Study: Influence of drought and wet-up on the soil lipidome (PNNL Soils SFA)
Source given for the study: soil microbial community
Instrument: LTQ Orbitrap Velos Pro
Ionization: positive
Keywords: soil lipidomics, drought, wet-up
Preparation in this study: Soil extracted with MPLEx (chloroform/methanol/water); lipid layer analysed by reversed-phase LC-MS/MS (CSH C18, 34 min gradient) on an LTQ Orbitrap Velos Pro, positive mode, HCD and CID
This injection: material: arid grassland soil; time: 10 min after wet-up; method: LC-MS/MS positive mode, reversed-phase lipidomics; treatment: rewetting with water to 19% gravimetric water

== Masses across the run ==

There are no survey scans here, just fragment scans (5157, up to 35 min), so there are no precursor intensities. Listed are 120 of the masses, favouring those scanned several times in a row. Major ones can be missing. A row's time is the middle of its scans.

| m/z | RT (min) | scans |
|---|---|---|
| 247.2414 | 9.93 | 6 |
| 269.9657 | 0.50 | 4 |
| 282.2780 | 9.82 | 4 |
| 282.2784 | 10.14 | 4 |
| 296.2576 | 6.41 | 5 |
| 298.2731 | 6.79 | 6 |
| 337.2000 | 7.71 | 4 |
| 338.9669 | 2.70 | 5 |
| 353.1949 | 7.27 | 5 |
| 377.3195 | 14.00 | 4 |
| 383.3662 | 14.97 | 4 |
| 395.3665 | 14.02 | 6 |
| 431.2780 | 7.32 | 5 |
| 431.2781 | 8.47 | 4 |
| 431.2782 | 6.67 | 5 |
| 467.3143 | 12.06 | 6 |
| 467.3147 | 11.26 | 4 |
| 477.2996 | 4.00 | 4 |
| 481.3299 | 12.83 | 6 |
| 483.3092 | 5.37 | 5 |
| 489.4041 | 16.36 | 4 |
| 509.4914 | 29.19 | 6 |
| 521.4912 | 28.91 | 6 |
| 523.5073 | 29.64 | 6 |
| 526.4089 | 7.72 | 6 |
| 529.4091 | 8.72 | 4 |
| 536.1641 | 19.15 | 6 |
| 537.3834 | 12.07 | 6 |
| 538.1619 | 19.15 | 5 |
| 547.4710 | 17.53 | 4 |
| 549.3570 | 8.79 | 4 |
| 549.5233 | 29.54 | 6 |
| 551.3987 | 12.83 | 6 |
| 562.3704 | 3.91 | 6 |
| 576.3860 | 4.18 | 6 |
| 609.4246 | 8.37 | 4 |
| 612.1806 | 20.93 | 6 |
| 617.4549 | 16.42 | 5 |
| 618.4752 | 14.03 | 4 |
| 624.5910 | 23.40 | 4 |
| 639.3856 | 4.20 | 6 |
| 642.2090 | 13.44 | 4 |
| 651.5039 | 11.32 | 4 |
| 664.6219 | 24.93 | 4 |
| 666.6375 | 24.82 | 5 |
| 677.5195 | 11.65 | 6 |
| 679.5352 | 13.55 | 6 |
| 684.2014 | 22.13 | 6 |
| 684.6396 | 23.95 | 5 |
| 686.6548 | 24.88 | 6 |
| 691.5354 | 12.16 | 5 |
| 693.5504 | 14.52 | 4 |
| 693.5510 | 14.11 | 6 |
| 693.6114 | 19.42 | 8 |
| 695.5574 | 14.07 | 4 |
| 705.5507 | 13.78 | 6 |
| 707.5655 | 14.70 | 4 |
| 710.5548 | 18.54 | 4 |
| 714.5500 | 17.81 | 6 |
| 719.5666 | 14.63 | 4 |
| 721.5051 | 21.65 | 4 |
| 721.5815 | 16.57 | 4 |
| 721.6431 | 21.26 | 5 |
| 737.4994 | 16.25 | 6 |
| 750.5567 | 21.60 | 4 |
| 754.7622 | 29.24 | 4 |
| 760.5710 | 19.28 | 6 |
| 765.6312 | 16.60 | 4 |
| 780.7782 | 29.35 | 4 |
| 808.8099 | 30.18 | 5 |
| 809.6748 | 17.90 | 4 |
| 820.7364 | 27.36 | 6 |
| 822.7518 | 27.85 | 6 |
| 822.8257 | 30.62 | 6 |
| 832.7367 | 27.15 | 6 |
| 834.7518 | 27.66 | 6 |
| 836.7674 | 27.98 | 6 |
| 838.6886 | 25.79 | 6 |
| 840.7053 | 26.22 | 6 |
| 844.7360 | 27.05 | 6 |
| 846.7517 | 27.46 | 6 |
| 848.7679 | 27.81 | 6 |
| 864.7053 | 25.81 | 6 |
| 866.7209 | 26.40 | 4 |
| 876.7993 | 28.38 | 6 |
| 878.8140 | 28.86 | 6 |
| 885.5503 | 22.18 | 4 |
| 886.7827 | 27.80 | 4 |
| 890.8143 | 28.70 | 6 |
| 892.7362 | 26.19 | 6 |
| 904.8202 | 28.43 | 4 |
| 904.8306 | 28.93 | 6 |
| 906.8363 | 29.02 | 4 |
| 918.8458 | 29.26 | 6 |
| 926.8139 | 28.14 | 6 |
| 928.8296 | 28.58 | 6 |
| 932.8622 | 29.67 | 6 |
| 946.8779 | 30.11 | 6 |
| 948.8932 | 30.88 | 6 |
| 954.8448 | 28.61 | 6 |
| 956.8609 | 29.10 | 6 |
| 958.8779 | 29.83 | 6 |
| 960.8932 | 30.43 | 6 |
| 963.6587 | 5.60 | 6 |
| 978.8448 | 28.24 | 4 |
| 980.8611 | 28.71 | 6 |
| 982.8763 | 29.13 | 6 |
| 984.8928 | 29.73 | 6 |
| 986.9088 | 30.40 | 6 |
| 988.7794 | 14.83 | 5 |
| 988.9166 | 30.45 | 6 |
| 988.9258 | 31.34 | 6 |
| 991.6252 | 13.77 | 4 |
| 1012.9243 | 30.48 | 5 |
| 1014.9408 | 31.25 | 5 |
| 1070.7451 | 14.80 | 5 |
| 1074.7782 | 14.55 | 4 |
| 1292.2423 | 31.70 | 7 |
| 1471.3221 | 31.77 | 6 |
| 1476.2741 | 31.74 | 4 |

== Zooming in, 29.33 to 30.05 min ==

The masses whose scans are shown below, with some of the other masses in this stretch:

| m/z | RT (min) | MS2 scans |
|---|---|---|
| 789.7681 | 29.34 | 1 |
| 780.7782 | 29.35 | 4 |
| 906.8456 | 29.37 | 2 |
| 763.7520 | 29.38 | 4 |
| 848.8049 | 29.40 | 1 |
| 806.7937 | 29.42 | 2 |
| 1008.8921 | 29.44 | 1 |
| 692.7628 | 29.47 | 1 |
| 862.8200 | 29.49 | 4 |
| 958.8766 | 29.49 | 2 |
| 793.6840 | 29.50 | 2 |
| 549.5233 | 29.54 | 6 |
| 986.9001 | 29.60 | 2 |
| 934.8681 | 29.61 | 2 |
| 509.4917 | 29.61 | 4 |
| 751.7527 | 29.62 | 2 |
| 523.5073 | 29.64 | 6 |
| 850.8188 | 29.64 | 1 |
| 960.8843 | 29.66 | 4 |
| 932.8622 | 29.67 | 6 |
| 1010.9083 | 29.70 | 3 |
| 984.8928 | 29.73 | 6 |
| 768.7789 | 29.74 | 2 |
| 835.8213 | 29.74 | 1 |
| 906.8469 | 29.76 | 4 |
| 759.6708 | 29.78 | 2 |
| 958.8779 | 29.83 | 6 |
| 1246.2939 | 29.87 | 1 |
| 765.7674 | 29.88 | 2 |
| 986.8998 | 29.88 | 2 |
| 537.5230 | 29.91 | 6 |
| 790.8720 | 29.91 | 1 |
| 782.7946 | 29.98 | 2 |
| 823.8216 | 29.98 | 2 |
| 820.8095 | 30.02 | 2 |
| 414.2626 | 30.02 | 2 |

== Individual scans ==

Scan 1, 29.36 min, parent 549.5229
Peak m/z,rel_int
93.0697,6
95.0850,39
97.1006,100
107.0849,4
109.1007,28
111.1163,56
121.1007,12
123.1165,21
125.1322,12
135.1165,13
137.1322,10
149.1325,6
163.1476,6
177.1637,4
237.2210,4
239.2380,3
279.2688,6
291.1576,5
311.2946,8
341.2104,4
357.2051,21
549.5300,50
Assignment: Candidate ion formulas, none certain: C36H69O3+, score 0.80. If C36H69O3+: fragment formulas: 311.2946 C20H39O2+, 279.2688 C19H35O+, 177.1637 C13H21+, 163.1476 C12H19+, 149.1325 C11H17+, 137.1322 C10H17+, 135.1165 C10H15+, 125.1322 C9H17+, 123.1165 C9H15+, 121.1007 C9H13+, 111.1163 C8H15+, 109.1007 C8H13+, 107.0849 C8H11+, 97.1006 C7H13+, 95.0850 C7H11+, 93.0697 C7H9+.

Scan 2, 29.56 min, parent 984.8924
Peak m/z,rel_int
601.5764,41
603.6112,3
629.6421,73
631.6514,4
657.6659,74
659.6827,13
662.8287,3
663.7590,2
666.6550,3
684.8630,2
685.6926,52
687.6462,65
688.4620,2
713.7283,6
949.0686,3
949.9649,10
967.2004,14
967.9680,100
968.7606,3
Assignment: Best ion formula, uncertain: C63H118NO6+.

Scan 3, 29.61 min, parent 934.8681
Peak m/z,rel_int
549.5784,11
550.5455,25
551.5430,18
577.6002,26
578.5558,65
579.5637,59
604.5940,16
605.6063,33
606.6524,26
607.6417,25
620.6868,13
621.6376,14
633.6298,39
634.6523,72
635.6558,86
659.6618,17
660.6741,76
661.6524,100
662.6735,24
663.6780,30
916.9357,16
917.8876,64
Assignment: Best ion formula, uncertain: C59H114NO6+. What was isolated is the M+2 isotope of that ion.

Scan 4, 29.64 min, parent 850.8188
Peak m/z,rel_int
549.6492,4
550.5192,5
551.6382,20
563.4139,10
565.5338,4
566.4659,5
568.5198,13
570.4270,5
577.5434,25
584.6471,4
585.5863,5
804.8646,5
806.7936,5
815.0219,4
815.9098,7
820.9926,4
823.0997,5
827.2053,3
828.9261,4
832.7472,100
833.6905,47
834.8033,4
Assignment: Best ion formula, uncertain: C54H108NO5+. A better scan would help confirm this.

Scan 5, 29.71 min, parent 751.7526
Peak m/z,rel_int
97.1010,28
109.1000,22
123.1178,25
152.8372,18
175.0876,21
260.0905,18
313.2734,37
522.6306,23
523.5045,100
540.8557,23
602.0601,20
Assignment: Best ion formula, uncertain: C49H99O4+.
Peaks:
  523.5045 = C34H67O3+
  313.2734 = C19H37O3+
  109.1000 = C8H13+
  97.1010 = C7H13+

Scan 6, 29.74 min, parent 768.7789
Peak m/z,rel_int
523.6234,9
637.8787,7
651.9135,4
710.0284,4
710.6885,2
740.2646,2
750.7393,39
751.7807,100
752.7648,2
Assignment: Best ion formula, uncertain: C49H102NO4+. This ion alone may not settle the call.

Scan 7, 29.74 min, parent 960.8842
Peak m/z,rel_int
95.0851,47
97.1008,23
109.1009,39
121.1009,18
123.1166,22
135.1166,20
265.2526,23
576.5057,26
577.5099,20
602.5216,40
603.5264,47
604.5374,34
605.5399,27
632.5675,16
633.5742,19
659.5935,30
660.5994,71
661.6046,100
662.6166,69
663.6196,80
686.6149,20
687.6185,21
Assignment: Best ion formula, uncertain: C61H116NO6+. What was isolated is the M+2 isotope of that ion.

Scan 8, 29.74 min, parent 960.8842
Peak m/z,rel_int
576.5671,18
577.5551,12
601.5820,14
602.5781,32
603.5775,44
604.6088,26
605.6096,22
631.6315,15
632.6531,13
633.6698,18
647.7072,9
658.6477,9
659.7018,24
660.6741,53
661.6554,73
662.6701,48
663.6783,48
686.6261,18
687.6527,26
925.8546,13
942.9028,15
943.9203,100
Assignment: Best ion formula, uncertain: C61H116NO6+. What was isolated is the M+2 isotope of that ion.

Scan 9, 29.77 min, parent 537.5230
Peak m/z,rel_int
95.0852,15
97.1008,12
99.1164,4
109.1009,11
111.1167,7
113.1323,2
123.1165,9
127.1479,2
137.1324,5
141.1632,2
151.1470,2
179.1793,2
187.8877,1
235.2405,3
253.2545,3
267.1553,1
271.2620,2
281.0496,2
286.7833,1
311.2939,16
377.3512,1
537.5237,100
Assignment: Candidate ion formulas, none certain: C35H69O3+, score 0.82. The first would be C35H68O3 as [M+H]+. If C35H69O3+: fragments: 311.2939 C20H39O2+, 271.2620 C17H35O2+, 235.2405 C17H31+, 179.1793 C13H23+, 151.1470 C11H19+, 141.1632 C10H21+, 137.1324 C10H17+, 127.1479 C9H19+, 123.1165 C9H15+, 113.1323 C8H17+, 111.1167 C8H15+, 109.1009 C8H13+, 99.1164 C7H15+, 97.1008 C7H13+, 95.0852 C7H11+.

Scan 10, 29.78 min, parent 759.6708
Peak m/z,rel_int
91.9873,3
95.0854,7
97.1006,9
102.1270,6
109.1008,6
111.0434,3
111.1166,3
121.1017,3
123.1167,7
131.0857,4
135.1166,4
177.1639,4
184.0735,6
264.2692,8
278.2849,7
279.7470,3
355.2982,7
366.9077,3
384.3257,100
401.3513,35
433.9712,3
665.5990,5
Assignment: By mass alone: 123.1167 C9H15+, 109.1008 C8H13+, 102.1270 C6H16N+, 97.1006 C7H13+, 95.0854 C7H11+.

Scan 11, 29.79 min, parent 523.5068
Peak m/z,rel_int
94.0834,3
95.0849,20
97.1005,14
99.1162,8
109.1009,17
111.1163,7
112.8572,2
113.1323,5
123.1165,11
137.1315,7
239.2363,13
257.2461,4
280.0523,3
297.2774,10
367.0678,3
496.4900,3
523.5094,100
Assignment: Best ion formula, uncertain: C34H67O3+. A better scan would help confirm this.
Peaks:
  523.5094 = C34H67O3+ (precursor)
  297.2774 = C19H37O2+
  257.2461 = C16H33O2+
  239.2363 = C16H31O+
  137.1315 = C10H17+
  123.1165 = C9H15+
  113.1323 = C8H17+
  111.1163 = C8H15+
  109.1009 = C8H13+
  99.1162 = C7H15+
  97.1005 = C7H13+
  95.0849 = C7H11+

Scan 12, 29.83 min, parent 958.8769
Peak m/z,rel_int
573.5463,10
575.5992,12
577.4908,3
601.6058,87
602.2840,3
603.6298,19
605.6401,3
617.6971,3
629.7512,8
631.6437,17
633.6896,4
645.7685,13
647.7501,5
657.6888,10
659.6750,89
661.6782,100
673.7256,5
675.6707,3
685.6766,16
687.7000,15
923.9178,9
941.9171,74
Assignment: Ion formula C61H116NO6+; adduct and structure open. A better scan would help confirm this.

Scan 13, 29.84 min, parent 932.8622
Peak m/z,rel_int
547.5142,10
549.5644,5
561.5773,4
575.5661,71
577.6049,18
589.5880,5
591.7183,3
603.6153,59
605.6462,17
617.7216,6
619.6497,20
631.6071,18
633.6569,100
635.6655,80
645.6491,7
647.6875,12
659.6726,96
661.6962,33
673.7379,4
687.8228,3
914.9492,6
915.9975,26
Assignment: Best ion formula, uncertain: C59H114NO6+.

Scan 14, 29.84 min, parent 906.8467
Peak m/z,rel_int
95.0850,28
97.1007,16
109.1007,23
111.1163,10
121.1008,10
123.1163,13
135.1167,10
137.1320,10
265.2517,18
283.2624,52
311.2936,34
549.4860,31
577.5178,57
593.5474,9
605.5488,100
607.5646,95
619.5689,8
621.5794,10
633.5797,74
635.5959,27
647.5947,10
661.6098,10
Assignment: Lipid: TG 54:1 (C57H108O6, [M+NH4]+). Only the total of carbons and double bonds is known.
Peaks:
  661.6098 = C43H81O4+
  647.5947 = C42H79O4+
  635.5959 = C41H79O4+
  633.5797 = C41H77O4+
  621.5794 = C40H77O4+
  607.5646 = C39H75O4+
  605.5488 = C39H73O4+
  593.5474 = C38H73O4+
  577.5178 = C37H69O4+
  549.4860 = C35H65O4+
  311.2936 = C20H39O2+
  283.2624 = C18H35O2+
  265.2517 = C18H33O+
  137.1320 = C10H17+
  135.1167 = C10H15+
  123.1163 = C9H15+
  121.1008 = C9H13+
  111.1163 = C8H15+
  109.1007 = C8H13+
  97.1007 = C7H13+
  95.0850 = C7H11+

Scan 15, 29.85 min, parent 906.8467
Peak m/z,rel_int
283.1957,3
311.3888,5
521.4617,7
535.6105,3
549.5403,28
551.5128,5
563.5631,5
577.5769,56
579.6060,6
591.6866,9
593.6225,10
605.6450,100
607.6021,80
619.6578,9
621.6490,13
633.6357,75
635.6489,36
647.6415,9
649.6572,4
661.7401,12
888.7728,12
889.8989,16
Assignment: Best ion formula, uncertain: C57H112NO6+.
Peaks:
  607.6021 = C40H79O3+
  593.6225 = C40H81O2+
  579.6060 = C39H79O2+

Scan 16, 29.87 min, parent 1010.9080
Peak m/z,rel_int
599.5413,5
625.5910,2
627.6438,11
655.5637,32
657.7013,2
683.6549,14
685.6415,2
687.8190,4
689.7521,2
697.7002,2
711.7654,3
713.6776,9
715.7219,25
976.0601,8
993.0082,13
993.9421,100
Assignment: Ion formula C65H120NO6+; adduct and structure open.

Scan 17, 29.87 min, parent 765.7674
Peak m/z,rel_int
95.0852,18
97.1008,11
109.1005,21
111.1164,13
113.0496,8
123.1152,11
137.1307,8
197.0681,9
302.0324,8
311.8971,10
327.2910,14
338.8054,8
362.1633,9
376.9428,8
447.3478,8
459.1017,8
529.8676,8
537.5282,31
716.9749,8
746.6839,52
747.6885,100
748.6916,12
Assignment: Best ion formula, uncertain: C50H101O4+. A better scan would help confirm this.

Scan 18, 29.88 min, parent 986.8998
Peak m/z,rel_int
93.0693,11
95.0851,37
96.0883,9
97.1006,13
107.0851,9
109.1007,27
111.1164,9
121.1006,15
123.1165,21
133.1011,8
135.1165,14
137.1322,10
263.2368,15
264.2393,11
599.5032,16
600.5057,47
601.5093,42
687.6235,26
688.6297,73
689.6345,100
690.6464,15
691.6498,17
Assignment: Best ion formula, uncertain: C63H118NO6+. What was isolated is the M+2 isotope of that ion.

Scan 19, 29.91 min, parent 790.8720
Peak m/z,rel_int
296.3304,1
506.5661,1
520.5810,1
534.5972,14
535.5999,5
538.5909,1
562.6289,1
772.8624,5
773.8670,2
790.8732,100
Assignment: [M+H]+ of C54H111NO; a weak lead is N,N-dioctadecyloctadecan-1-amine oxide, CCCCCCCCCCCCCCCCCC[N+]([O-])(CCCCCCCCCCCCCCCCCC)CCCCCCCCCCCCCCCCCC or something close to it.
Peaks:
  790.8732 = C54H112NO+ (precursor)
  772.8624 = C54H110N+ (H2O lost)
  562.6289 = C39H80N+
  538.5909 = C36H76NO+
  534.5972 = C37H76N+
  520.5810 = C36H74N+
  296.3304 = C20H42N+

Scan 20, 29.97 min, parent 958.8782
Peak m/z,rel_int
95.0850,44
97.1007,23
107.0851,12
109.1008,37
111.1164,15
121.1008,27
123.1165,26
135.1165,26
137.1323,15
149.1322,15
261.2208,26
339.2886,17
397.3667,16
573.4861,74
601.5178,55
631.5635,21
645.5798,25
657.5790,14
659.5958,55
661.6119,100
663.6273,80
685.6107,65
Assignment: Level 3: TG 58:3 | C61H112O6 | [M+NH4]+. Only the total of carbons and double bonds is known.
Peaks:
  685.6107 = C45H81O4+
  663.6273 = C43H83O4+
  661.6119 = C43H81O4+
  659.5958 = C43H79O4+
  657.5790 = C43H77O4+
  645.5798 = C42H77O4+
  631.5635 = C41H75O4+
  601.5178 = C39H69O4+
  573.4861 = C37H65O4+
  397.3667 = C25H49O3+
  339.2886 = C21H39O3+
  261.2208 = C18H29O+
  149.1322 = C11H17+
  137.1323 = C10H17+
  135.1165 = C10H15+
  123.1165 = C9H15+
  121.1008 = C9H13+
  111.1164 = C8H15+
  109.1008 = C8H13+
  107.0851 = C8H11+
  97.1007 = C7H13+
  95.0850 = C7H11+

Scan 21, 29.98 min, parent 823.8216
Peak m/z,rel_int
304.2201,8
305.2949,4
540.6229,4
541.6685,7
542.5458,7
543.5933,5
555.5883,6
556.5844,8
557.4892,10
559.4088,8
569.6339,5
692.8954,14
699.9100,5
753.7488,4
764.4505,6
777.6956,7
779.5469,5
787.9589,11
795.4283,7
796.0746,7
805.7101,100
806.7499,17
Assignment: Best ion formula, uncertain: C52H107N2O4+. A better scan would help confirm this.

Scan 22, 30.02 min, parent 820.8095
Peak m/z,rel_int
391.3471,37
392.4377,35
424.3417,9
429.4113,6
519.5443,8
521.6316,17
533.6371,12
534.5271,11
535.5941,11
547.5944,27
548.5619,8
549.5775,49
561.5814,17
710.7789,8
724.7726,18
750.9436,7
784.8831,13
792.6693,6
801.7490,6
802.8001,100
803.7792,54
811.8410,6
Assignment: Ion formula C53H106NO4+; adduct and structure open. Class: Sphingolipids.
Peaks:
  803.7792 = C53H103O4+ (NH3 lost)
  802.8001 = C53H104NO3+ (H2O lost)

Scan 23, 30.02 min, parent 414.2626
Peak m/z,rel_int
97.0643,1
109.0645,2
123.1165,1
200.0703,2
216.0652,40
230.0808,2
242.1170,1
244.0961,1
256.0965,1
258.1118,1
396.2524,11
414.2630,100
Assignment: C25H36NO4+; most likely C25H35NO4 as [M+H]+. No structure assigned.
Peaks:
  414.2630 = C25H36NO4+ (precursor)
  396.2524 = C25H34NO3+ (H2O lost)
  230.0808 = C13H12NO3+
  216.0652 = C12H10NO3+
Chance of each structure for C25H35NO4 [M+H]+:
  CCC(C)CC(C)CCC1CCCC(c2c(O)c(-c3ccc(O)cc3)c[nH]c2=O)O1: 21%
  CCC(C)CC(C)CCC1CCCC(c2c(O)c(-c3ccccc3)cn(O)c2=O)O1 (in silico): 4%
  something else: 75%

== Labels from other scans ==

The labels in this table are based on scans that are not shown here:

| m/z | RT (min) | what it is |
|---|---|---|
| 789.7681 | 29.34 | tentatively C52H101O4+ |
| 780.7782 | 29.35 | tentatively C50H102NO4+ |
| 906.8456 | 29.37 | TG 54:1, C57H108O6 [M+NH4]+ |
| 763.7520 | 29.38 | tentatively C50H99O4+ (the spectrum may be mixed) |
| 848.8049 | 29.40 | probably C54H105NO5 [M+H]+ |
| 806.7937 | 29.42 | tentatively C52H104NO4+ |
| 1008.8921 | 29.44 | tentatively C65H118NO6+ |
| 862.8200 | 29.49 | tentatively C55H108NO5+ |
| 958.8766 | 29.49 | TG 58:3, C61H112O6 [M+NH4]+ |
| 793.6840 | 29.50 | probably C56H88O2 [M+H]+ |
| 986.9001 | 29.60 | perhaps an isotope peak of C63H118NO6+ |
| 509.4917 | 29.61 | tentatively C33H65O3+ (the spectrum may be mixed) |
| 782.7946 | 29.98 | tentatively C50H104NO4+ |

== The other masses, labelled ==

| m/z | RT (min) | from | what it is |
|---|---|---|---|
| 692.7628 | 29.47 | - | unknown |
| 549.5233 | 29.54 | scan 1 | unknown |
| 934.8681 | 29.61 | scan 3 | perhaps an isotope peak of C59H114NO6+ |
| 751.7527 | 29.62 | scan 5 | tentatively C49H99O4+ |
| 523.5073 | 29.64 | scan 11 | tentatively C34H67O3+ |
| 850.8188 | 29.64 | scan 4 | tentatively C54H108NO5+ |
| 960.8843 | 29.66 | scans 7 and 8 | perhaps an isotope peak of C61H116NO6+ |
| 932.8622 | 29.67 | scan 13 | tentatively C59H114NO6+ |
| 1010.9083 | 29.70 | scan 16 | probably C65H120NO6+ |
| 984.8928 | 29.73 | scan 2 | tentatively C63H118NO6+ |
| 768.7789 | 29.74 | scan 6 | tentatively C49H102NO4+ |
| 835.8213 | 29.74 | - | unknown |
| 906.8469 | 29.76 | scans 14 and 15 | TG 54:1, C57H108O6 [M+NH4]+ |
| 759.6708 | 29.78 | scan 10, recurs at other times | unknown (perhaps background, or a peak's tail) |
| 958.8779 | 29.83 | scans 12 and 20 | TG 58:3, C61H112O6 [M+NH4]+ |
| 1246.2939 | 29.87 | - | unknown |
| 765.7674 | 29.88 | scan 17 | tentatively C50H101O4+ |
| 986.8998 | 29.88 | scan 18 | perhaps an isotope peak of C63H118NO6+ |
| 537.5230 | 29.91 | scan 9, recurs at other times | unknown (perhaps background, or a peak's tail) |
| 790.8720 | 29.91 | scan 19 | tentatively N,N-dioctadecyloctadecan-1-amine oxide or an isomer, C54H111NO [M+H]+, usually a lab contaminant |
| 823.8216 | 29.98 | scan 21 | tentatively C52H107N2O4+ |
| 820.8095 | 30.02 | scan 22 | C53H106NO4+ |
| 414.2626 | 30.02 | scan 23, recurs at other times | probably C25H35NO4 [M+H]+ (perhaps background, or a peak's tail) |